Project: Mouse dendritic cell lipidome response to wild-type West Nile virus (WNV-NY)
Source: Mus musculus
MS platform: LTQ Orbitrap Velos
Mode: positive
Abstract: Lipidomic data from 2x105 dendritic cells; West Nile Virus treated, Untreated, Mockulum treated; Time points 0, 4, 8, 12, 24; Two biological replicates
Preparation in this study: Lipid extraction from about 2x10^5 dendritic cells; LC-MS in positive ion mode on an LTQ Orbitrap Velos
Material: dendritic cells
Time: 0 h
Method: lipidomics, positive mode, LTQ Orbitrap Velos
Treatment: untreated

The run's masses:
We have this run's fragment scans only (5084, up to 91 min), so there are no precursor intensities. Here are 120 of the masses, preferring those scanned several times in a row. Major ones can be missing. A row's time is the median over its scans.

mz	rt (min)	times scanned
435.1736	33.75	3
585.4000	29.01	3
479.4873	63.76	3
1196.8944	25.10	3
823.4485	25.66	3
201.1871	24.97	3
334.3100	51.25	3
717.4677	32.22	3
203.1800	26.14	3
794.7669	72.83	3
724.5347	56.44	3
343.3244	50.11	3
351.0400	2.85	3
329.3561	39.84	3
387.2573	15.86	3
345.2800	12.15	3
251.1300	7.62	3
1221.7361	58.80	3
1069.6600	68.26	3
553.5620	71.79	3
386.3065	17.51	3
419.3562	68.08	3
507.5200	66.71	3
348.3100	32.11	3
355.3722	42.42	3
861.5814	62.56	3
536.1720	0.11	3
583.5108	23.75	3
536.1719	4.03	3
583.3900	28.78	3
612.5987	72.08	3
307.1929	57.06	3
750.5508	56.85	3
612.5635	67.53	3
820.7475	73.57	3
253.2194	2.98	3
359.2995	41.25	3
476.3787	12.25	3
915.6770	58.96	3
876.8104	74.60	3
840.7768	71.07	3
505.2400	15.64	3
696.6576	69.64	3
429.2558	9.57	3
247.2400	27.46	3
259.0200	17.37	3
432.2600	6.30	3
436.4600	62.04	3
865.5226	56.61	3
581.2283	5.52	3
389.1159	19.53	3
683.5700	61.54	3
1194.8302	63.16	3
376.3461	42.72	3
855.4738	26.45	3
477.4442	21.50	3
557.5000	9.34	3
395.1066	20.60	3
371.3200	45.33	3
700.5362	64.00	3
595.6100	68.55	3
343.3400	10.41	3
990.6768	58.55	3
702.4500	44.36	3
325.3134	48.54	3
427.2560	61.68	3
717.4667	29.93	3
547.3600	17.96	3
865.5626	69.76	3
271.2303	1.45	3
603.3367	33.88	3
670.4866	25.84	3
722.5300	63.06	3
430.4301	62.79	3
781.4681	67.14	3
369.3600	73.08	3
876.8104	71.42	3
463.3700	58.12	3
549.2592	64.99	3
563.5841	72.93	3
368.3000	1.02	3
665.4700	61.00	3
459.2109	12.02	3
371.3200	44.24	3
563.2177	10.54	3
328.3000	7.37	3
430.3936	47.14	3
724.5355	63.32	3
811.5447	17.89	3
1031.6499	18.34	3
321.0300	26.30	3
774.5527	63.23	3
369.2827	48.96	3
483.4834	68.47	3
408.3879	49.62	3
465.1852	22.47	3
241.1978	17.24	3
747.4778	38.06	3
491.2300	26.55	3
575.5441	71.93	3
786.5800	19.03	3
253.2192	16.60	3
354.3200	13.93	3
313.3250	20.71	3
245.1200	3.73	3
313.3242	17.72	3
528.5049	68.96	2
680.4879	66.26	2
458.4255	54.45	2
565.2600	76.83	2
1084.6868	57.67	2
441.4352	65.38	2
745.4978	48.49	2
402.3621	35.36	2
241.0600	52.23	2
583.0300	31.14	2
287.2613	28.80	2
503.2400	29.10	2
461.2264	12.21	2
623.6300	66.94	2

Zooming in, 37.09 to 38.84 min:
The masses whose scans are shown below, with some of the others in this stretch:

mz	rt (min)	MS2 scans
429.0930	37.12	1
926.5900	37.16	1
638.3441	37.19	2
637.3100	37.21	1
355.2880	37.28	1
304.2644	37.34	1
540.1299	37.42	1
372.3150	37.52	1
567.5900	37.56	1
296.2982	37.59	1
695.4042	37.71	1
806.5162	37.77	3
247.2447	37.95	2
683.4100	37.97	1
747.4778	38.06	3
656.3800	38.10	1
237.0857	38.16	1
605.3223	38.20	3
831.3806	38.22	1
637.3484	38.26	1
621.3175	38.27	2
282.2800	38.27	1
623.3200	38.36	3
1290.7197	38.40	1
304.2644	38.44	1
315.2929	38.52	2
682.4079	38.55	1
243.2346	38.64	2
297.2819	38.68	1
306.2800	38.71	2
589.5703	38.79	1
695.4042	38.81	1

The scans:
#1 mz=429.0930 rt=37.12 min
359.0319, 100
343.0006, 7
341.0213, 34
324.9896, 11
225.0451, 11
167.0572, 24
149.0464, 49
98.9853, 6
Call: Reads as siloxane background ion.

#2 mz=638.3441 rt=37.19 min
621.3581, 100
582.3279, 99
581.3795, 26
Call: Best ion formula, uncertain: C33H54NO7P2+. This ion alone may not settle the call. Some main peaks are unassigned, so the spectrum may be mixed.

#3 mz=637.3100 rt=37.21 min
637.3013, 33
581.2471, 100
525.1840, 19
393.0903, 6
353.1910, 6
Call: Tentative formulas, best first: C33H51O8P2+, score 0.10. Neutral losses: C4H8 to 581.2471.

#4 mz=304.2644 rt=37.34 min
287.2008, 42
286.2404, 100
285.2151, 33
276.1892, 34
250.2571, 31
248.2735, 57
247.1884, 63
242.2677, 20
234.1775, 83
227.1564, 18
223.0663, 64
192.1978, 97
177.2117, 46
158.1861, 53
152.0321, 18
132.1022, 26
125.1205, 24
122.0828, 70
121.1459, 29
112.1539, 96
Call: Composition C18H35NNaO+; not identified further. This ion alone may not settle the call. Some main peaks are unassigned, so the spectrum may be mixed.

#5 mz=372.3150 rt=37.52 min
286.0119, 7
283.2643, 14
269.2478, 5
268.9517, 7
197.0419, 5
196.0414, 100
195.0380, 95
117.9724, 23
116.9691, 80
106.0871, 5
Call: Best ion formula, uncertain: C21H42NO4+. A better scan would help confirm this. Some main peaks are unassigned, so the spectrum may be mixed.

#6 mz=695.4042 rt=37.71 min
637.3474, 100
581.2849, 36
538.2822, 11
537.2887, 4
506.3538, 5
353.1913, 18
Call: No confident match or formula.

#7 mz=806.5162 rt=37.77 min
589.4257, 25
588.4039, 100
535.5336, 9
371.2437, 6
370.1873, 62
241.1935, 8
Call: C48H69N3NaO6+; most likely C48H69N3O6 as [M+Na]+. No structure assigned. Class: Benzene and substituted derivatives. A better scan would help confirm this.
Fragment ions: 370.1873 C25H24NO2+

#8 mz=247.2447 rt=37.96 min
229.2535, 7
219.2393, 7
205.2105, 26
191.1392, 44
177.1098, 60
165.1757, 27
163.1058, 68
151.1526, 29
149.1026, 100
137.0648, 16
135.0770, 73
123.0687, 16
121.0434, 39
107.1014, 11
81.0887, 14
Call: Composition C18H31+; not identified further. A better scan would help confirm this. Some main peaks are unassigned, so the spectrum may be mixed.

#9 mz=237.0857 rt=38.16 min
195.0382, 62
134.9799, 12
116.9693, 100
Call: Probably not a sample metabolite as such: calcium adduct ion, CaC8H21O3S+.

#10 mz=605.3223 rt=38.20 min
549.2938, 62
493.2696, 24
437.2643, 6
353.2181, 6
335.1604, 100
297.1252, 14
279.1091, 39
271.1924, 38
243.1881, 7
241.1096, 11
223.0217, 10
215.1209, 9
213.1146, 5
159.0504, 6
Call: C33H51O6P2+; most likely C33H50O6P2 as [M+H]+. No structure assigned. A better scan would help confirm this.
Fragment ions: 493.2696 C27H43O4P2+ | 549.2938 C30H47O5P2+
Structure candidates for C33H50O6P2 [M+H]+, most likely first: Bis (2,4-di-tert-butylphenyl) pentaerythritol diphosphite, CC(C)(C)c1ccc(OP2OCC3(CO2)COP(Oc2ccc(C(C)(C)C)cc2C(C)(C)C)OC3)c(C(C)(C)C)c1, p=0.37 | CC(C)Cc1ccc(OP2OCC3(COP(Oc4ccc(C(C)(C)C)cc4CC(C)C)OC3)CO2)c(C(C)(C)C)c1, p=0.04 | CC(C)(C)c1cccc(C(C)(C)C)c1OP1OCC2(CO1)COP(Oc1c(C(C)(C)C)cccc1C(C)(C)C)OC2, p=0.03 | other, p=0.56

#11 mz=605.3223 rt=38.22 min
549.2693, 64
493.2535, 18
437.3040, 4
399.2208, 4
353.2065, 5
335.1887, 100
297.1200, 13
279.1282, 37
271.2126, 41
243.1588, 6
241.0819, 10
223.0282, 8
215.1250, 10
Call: Composition C33H51O6P2+; not identified further. A better scan would help confirm this.

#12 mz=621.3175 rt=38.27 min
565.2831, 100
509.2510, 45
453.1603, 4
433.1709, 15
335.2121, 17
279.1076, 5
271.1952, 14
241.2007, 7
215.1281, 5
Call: Composition C33H51O7P2+; not identified further. A better scan would help confirm this.

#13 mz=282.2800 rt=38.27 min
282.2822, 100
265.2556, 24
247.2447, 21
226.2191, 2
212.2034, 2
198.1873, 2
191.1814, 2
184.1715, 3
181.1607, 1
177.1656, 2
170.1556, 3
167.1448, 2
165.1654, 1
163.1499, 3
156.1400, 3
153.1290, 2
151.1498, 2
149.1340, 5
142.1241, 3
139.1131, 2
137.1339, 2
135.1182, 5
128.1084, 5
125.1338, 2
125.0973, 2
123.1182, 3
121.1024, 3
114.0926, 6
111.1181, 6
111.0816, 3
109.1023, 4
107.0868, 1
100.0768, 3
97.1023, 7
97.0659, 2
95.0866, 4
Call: A weak lead: FA 18:1 amide, C18H35NO, [M+H]+.
Fragment ions: 95.0866 C7H11+ | 97.0659 C6H9O+ | 97.1023 C7H13+ | 100.0768 C5H10NO+ | 107.0868 C8H11+ | 109.1023 C8H13+ | 111.0816 C7H11O+ | 111.1181 C8H15+ | 114.0926 C6H12NO+ | 121.1024 C9H13+ | 123.1182 C9H15+ | 125.0973 C8H13O+ | 125.1338 C9H17+ | 128.1084 C7H14NO+ | 135.1182 C10H15+ | 137.1339 C10H17+ | 139.1131 C9H15O+ | 142.1241 C8H16NO+ | 149.1340 C11H17+ | 151.1498 C11H19+ | 153.1290 C10H17O+ | 156.1400 C9H18NO+ | 165.1654 C12H21+ | 167.1448 C11H19O+ | 170.1556 C10H20NO+ | 181.1607 C12H21O+ | 184.1715 C11H22NO+ | 198.1873 C12H24NO+ | 212.2034 C13H26NO+ | 226.2191 C14H28NO+ | 247.2447 C18H31+ | 265.2556 C18H33O+ | 282.2822 C18H36NO+ precursor

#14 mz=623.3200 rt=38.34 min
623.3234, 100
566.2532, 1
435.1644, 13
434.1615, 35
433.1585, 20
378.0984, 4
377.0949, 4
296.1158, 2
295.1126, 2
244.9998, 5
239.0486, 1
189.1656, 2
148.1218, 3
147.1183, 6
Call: Best ion formula, uncertain: C33H51O7P2+. What was isolated is the M+2 isotope of that ion.

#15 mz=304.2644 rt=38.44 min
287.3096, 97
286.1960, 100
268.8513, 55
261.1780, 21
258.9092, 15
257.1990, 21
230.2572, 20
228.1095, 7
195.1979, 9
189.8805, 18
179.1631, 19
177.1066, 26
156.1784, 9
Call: Composition C18H35NNaO+; not identified further. This ion alone may not settle the call. Some main peaks are unassigned, so the spectrum may be mixed.

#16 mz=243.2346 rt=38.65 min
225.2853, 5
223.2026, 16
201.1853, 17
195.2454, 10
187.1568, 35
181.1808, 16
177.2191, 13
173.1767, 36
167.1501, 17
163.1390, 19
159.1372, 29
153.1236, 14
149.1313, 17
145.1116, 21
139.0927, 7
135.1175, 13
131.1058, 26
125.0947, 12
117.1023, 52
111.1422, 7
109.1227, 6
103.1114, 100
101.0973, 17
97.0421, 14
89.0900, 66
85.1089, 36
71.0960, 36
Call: Best ion formula, uncertain: C15H31O2+. Some main peaks are unassigned, so the spectrum may be mixed.

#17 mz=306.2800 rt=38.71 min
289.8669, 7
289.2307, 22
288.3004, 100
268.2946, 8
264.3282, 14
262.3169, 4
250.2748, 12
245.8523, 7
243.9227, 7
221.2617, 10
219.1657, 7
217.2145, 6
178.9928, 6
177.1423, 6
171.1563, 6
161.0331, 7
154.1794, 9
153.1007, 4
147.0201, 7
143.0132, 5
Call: Best ion formula, uncertain: C18H37NNaO+. This ion alone may not settle the call. Some main peaks are unassigned, so the spectrum may be mixed.

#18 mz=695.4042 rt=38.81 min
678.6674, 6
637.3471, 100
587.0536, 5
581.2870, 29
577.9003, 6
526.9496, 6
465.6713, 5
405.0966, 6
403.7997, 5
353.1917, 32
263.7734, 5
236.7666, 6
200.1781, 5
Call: No annotation.

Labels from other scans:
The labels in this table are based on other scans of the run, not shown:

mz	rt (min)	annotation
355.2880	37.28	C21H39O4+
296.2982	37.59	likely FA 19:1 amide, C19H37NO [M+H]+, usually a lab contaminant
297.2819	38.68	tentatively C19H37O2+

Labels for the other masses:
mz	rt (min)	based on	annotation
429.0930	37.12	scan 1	probably a siloxane background ion
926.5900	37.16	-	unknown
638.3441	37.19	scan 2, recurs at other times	tentatively C33H54NO7P2+ (the spectrum may be mixed) (perhaps background, or a peak's tail)
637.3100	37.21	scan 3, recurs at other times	unknown (perhaps background, or a peak's tail)
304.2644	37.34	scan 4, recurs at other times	probably C18H35NNaO+ (the spectrum may be mixed) (perhaps background, or a peak's tail)
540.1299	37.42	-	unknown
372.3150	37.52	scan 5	tentatively C21H42NO4+ (the spectrum may be mixed)
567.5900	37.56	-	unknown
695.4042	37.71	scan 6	unknown
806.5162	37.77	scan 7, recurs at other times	probably C48H69N3O6 [M+Na]+ (perhaps background, or a peak's tail)
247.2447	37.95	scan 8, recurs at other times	probably C18H31+ (the spectrum may be mixed) (perhaps background, or a peak's tail)
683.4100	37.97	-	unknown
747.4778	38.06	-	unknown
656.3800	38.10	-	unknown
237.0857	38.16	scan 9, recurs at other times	probably a calcium adduct ion (perhaps background, or a peak's tail)
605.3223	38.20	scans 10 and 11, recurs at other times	probably C33H50O6P2 [M+H]+ (perhaps background, or a peak's tail)
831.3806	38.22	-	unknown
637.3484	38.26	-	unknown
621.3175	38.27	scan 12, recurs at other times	probably C33H51O7P2+ (perhaps background, or a peak's tail)
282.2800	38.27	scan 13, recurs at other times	tentatively FA 18:1 amide, C18H35NO [M+H]+, usually a lab contaminant (perhaps background, or a peak's tail)
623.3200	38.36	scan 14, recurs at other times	perhaps an isotope peak of C33H51O7P2+ (perhaps background, or a peak's tail)
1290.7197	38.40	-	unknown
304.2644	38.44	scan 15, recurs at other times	probably C18H35NNaO+ (the spectrum may be mixed) (perhaps background, or a peak's tail)
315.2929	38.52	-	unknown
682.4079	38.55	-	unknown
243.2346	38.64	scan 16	tentatively C15H31O2+ (the spectrum may be mixed)
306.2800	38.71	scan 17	tentatively C18H37NNaO+ (the spectrum may be mixed)
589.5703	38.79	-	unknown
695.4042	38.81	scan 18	unknown